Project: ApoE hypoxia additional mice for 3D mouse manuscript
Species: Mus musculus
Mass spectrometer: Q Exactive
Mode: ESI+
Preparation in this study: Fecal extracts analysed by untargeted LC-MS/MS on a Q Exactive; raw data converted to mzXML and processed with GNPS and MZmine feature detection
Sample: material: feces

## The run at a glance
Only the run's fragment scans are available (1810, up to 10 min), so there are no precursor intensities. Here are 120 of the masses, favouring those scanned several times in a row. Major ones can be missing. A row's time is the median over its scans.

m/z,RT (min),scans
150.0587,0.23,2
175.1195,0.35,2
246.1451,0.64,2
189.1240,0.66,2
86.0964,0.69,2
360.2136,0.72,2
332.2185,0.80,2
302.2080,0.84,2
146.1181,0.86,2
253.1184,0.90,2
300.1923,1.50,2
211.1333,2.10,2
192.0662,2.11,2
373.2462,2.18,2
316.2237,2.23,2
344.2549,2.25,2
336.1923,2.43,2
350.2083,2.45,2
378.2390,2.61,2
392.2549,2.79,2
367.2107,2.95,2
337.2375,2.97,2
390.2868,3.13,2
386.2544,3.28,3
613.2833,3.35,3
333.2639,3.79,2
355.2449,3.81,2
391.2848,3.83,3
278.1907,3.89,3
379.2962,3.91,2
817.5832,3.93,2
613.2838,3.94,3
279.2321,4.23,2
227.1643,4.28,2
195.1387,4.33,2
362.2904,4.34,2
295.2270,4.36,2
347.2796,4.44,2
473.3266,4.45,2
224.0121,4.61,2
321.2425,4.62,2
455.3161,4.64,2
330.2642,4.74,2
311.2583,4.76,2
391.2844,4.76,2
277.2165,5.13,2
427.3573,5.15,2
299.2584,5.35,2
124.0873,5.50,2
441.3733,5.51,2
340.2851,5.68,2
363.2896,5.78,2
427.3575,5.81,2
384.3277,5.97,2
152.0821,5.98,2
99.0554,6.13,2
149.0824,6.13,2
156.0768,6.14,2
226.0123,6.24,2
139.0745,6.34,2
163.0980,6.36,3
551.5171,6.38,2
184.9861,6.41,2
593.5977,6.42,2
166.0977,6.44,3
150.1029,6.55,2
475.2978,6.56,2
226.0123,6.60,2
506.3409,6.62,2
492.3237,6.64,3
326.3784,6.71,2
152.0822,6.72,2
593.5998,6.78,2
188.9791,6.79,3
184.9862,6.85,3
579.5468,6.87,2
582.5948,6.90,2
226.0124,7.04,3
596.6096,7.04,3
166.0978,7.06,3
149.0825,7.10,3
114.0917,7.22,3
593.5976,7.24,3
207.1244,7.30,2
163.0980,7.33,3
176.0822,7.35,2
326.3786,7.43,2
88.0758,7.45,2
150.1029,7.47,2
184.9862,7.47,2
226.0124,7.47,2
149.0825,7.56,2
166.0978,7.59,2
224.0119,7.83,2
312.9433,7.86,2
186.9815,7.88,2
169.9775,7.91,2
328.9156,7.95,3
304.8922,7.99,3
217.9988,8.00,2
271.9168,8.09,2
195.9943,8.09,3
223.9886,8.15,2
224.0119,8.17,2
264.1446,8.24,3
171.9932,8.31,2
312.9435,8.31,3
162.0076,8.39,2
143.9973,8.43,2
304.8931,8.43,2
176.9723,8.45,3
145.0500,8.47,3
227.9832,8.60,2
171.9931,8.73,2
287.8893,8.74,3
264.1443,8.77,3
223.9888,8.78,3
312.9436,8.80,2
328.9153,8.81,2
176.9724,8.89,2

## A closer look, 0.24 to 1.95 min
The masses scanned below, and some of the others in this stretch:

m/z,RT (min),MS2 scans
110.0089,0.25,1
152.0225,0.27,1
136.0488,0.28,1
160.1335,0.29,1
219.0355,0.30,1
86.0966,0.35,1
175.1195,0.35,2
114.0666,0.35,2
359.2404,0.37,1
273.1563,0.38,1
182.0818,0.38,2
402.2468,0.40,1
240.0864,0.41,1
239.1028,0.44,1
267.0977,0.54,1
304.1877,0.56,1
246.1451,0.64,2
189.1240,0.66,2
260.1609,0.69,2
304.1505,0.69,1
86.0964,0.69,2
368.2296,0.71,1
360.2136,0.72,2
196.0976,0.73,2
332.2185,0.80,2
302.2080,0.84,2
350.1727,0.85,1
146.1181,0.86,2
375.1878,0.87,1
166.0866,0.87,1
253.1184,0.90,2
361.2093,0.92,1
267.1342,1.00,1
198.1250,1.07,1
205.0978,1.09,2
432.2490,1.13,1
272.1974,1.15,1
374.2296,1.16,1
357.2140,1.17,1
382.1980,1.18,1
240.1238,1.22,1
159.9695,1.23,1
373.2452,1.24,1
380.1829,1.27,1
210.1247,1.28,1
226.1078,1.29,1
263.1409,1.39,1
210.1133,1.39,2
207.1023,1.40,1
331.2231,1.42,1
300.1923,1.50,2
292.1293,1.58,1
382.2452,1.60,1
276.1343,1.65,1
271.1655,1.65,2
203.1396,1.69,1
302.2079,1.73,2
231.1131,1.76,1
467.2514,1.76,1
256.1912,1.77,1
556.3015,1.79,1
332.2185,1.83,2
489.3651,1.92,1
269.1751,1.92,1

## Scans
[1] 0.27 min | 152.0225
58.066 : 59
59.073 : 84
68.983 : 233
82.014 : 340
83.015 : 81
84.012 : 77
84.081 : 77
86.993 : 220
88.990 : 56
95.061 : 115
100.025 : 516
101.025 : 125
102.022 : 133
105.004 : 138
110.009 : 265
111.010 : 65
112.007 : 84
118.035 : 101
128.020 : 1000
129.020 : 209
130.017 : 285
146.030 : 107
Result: Mass differences fit H2S to 118.035.

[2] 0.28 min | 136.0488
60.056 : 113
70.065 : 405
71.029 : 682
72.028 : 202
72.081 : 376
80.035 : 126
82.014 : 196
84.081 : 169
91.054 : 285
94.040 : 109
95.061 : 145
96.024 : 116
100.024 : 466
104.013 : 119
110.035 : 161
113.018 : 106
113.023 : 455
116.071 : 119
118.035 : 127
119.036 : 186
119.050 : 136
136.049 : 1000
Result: Low-mass fragments fit 94.040 C4H4N3+.

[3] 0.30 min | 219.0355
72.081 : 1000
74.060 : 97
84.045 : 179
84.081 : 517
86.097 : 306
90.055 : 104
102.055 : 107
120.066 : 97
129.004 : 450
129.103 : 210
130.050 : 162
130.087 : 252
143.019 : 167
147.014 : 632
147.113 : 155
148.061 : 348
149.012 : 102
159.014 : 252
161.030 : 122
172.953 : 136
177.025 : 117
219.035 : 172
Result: Mass differences fit C2H2O to 177.025, C2H4O2 to 159.014. Low-mass fragments fit 148.061 C5H10NO4+.

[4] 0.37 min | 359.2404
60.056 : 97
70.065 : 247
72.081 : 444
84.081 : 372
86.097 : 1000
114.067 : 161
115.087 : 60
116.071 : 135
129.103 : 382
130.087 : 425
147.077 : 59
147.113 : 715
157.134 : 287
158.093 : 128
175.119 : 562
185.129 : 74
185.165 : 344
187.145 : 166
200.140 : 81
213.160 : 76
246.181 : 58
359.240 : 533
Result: Ion C15H31N6O4+, likely [M+H]+ of C15H30N6O4; structure open. Confidence 0.98. Class: Polypeptides.
Chance of each structure for C15H30N6O4 [M+H]+:
6% leucylalanylarginine, CC(C)CC(N)C(=O)NC(C)C(=O)NC(CCCN=C(N)N)C(=O)O
5% alanylleucylarginine, CC(C)CC(NC(=O)C(C)N)C(=O)NC(CCCN=C(N)N)C(=O)O
89% other

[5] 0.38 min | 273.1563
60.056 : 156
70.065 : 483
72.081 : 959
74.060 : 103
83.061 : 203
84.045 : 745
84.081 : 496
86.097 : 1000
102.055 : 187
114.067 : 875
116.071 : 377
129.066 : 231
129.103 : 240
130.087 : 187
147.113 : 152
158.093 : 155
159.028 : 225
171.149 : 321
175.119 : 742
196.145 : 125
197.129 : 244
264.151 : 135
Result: Tentative composition C11H21N4O4+. Confidence 0.66.

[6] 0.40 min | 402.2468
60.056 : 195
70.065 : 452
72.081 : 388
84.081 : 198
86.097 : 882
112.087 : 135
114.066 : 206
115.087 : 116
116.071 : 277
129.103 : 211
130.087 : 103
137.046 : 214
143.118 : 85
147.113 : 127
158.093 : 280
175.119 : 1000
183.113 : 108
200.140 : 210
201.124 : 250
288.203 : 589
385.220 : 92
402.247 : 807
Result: Ion C16H32N7O5+, likely [M+H]+ of C16H31N7O5; structure open. Confidence 0.98. Class: Polypeptides.
Chance of each structure for C16H31N7O5 [M+H]+:
10% Asn-Leu-Arg, CC(C)CC(NC(=O)C(N)CC(N)=O)C(=O)NC(CCCN=C(N)N)C(=O)O
7% asparagylisoleucylarginine, CCC(C)C(NC(=O)C(N)CC(N)=O)C(=O)NC(CCCN=C(N)N)C(=O)O
83% other

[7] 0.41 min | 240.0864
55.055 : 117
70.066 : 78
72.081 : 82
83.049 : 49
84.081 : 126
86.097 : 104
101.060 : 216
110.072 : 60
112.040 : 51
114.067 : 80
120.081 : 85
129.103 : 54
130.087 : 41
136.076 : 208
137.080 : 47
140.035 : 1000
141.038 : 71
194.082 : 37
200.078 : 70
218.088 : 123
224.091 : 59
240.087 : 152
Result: Tentative composition C11H14NO5+. Confidence 0.50.

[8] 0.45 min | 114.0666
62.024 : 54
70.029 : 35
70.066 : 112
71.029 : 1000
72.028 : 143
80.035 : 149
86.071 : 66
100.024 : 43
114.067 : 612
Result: Tentative composition C4H8N3O+. Much of the strong signal is not assigned to this ion.

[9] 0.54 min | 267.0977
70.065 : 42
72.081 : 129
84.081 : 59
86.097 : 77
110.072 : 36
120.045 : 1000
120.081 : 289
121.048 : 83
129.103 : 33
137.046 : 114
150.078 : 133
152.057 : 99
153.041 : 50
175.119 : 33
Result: Likely Aminobenzoyl-glutamate, Nc1ccc(C(=O)NC(CCC(=O)O)C(=O)O)cc1 (C12H14N2O5, [M+H]+). Confidence 0.75. Class: Carboxylic acids and derivatives.
Chance of each structure for C12H14N2O5 [M+H]+:
75% Aminobenzoyl-glutamate, Nc1ccc(C(=O)NC(CCC(=O)O)C(=O)O)cc1
25% other

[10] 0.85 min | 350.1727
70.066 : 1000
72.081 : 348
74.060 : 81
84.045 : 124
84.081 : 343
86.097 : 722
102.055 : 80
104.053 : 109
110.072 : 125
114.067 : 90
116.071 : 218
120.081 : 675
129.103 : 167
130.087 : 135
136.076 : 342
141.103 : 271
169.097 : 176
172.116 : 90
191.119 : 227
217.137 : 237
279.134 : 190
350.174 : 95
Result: Low-mass fragments fit 120.081 C8H10N+, 86.097 C5H12N+, 84.081 C5H10N+, 72.081 C4H10N+, 70.066 C4H8N+.

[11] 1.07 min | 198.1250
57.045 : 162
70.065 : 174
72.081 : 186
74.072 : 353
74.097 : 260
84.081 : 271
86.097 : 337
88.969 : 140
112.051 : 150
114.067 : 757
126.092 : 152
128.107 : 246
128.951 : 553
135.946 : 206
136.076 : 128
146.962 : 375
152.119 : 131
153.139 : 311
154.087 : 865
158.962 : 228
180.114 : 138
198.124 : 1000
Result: Tentative composition C9H16N3O2+. Confidence 0.80.

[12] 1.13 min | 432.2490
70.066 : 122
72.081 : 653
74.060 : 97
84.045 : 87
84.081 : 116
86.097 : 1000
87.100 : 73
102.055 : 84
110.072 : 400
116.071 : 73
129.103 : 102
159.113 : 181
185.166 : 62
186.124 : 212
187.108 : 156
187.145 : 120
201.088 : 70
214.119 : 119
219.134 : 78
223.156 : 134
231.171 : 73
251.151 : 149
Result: Low-mass fragments fit 159.113 C7H15N2O2+, 110.072 C5H8N3+, 86.097 C5H12N+, 72.081 C4H10N+, 70.066 C4H8N+.

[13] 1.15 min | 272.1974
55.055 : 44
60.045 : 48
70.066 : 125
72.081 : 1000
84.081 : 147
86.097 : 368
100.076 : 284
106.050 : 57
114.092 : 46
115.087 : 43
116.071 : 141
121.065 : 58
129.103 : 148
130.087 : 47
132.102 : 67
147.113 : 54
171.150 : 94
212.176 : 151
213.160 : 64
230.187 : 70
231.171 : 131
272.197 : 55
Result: Tentative composition C13H26N3O3+. Another ion of the same compound would help confirm this. Confidence 0.85.

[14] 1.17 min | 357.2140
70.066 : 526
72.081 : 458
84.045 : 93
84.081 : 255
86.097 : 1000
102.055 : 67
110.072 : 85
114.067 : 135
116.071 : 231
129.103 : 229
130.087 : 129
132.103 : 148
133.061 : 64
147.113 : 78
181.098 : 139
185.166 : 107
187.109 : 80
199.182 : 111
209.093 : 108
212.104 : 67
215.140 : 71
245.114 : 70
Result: Tentatively Gln-Leu-Pro, CC(C)CC(NC(=O)C(N)CCC(N)=O)C(=O)N1CCCC1C(=O)O or a related isomer (C16H28N4O5, [M+H]+). Confidence 0.51.

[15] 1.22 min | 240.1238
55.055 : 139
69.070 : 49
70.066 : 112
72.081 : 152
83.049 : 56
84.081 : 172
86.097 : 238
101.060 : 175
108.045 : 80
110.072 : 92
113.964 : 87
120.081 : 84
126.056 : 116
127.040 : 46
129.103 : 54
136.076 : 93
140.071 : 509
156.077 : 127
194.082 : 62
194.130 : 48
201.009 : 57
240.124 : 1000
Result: Tentative composition C12H18NO4+. This scan alone may not settle the call. Confidence 0.71.

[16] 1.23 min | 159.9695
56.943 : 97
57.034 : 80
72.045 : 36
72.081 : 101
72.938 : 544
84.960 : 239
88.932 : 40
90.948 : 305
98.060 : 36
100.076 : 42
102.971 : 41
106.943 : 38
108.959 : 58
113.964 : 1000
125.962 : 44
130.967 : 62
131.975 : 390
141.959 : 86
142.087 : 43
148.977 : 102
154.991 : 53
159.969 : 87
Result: Likely inorganic or metal-containing ion. Confidence 0.80.

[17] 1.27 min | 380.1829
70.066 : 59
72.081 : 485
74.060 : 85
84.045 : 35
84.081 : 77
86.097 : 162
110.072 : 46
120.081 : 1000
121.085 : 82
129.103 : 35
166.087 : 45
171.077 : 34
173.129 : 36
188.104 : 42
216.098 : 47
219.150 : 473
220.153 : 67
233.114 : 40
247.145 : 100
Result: [M+H]+ of C18H25N3O6; probably Val-Phe-Asp, CC(C)C(N)C(=O)NC(Cc1ccccc1)C(=O)NC(CC(=O)O)C(=O)O or a near isomer. Confidence 0.70. Class: Polypeptides.

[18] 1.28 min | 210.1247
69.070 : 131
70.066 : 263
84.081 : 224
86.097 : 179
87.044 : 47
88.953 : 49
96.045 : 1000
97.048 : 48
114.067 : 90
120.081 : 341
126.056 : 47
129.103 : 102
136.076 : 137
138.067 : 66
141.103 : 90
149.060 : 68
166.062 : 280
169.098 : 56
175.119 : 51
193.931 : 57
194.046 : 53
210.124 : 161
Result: Low-mass fragments fit 120.081 C8H10N+, 96.045 C5H6NO+, 86.097 C5H12N+, 84.081 C5H10N+, 70.066 C4H8N+.

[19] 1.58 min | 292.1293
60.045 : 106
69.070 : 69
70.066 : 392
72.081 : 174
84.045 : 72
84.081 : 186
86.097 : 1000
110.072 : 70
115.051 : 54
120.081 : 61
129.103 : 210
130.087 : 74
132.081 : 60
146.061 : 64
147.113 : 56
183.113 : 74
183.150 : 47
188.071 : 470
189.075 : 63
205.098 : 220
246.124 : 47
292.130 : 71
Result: [M+H]+ of C14H17N3O4; probably NC(CO)C(=O)NC(Cc1c[nH]c2ccccc12)C(=O)O or a near isomer. Confidence 0.70. Class: Carboxylic acids and derivatives.

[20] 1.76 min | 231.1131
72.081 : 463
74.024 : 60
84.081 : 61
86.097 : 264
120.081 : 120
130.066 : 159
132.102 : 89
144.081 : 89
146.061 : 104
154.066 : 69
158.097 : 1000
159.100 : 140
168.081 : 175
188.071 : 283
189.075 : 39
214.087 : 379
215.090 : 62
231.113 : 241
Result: Tentative: Tetrahydroharman-3-carboxylic acid (C13H14N2O2, [M+H]+), CC1NC(C(=O)O)Cc2c1[nH]c1ccccc21, or a close isomer. Compound class: Harmala alkaloids.

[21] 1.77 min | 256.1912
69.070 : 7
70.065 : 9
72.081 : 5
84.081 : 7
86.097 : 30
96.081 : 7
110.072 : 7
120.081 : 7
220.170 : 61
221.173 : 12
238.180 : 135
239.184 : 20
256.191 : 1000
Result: Ion C14H26NO3+, likely [M+H]+ of C14H25NO3; structure open. Confidence 0.89.

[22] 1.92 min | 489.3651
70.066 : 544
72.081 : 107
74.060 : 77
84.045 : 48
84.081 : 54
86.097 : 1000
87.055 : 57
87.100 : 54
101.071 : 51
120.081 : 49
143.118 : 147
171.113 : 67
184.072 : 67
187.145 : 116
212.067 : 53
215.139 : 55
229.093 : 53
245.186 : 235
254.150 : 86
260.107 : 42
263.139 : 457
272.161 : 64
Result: Ion formula C24H49N4O6+; adduct and structure open. Confidence 0.99. Class: Carboxylic acids and derivatives.
Chance of each structure for C12H24N2O3 [2M+H]+:
15% Leucylleucine, CC(C)CC(N)C(=O)NC(CC(C)C)C(=O)O
14% H-Leu-Ile-OH, CCC(C)C(NC(=O)C(N)CC(C)C)C(=O)O
4% Isoleucylisoleucine, CCC(C)C(N)C(=O)NC(C(=O)O)C(C)CC
4% H-Ile-Leu-OH, CCC(C)C(N)C(=O)NC(CC(C)C)C(=O)O
63% other

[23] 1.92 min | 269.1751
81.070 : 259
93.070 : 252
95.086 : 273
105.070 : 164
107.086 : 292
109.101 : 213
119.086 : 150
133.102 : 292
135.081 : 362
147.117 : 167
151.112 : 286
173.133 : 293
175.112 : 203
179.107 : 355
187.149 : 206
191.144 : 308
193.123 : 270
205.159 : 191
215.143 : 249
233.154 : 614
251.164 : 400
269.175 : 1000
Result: Ion C15H25O4+, likely [M+H]+ of C15H24O4; structure open. Confidence 0.89.
Chance of each structure for C15H24O4 [M+H]+:
10% Deoxydihydro-artemisinin, CC1CCC2C(C)C(O)OC3OC4(C)CCC1C32O4
3% CC1CCC2C(C)COC3OC4(C)CCC1C32OO4
87% other

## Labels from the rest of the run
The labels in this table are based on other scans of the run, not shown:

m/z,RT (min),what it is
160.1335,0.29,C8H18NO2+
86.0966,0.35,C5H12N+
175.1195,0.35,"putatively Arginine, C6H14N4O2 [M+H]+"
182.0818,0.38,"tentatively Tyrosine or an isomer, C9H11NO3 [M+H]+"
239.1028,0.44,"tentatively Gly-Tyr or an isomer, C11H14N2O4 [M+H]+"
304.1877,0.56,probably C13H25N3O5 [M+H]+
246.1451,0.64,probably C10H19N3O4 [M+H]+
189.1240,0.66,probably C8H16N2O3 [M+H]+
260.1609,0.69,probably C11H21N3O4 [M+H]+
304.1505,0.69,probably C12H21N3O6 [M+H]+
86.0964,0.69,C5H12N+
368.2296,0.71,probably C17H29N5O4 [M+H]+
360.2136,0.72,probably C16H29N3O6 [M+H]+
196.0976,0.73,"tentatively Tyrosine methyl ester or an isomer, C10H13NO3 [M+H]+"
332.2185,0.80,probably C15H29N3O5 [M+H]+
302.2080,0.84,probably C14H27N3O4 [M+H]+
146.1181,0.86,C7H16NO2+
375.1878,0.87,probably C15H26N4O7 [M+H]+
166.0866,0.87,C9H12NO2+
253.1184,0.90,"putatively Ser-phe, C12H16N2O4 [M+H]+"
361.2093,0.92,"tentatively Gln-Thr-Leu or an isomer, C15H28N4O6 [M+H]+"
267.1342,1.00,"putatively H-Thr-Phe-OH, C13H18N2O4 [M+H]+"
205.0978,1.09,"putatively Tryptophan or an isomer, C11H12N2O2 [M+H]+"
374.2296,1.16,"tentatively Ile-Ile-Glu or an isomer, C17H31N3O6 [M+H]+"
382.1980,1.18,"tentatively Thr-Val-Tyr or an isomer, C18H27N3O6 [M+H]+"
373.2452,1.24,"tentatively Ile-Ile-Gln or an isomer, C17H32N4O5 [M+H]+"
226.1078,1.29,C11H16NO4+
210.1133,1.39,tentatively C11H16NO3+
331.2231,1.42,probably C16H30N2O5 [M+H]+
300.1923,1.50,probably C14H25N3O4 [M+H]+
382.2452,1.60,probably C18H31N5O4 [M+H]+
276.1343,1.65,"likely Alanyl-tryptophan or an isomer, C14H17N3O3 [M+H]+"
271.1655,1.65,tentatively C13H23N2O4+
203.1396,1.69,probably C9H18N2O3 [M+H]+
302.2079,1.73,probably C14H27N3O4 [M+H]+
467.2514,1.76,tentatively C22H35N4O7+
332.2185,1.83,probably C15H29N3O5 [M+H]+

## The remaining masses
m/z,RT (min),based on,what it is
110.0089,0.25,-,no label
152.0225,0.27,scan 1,no label
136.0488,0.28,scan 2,no label
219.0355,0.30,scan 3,no label
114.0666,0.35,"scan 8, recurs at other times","tentatively C4H8N3O+ (the spectrum may be mixed) (perhaps background, or a peak's tail)"
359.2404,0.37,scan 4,probably C15H30N6O4 [M+H]+
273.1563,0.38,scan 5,tentatively C11H21N4O4+
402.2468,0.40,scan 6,probably C16H31N7O5 [M+H]+
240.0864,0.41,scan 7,tentatively C11H14NO5+
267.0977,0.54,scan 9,"likely Aminobenzoyl-glutamate, C12H14N2O5 [M+H]+"
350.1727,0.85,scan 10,no label
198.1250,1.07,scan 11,tentatively C9H16N3O2+
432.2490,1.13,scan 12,no label
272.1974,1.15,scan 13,tentatively C13H26N3O3+
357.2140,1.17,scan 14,"tentatively Gln-Leu-Pro or an isomer, C16H28N4O5 [M+H]+"
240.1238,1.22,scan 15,tentatively C12H18NO4+
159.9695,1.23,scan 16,probably an inorganic or metal-containing ion
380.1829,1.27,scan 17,"likely Val-Phe-Asp or an isomer, C18H25N3O6 [M+H]+"
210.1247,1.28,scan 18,no label
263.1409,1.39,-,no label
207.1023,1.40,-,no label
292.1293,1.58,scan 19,"likely NC(CO)C(=O)NC(Cc1c[nH]c2ccccc12)C(=O)O or an isomer, C14H17N3O4 [M+H]+"
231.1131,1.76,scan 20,"tentatively Tetrahydroharman-3-carboxylic acid or an isomer, C13H14N2O2 [M+H]+"
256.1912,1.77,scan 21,probably C14H25NO3 [M+H]+
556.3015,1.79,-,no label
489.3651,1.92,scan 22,C24H49N4O6+
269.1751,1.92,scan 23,probably C15H24O4 [M+H]+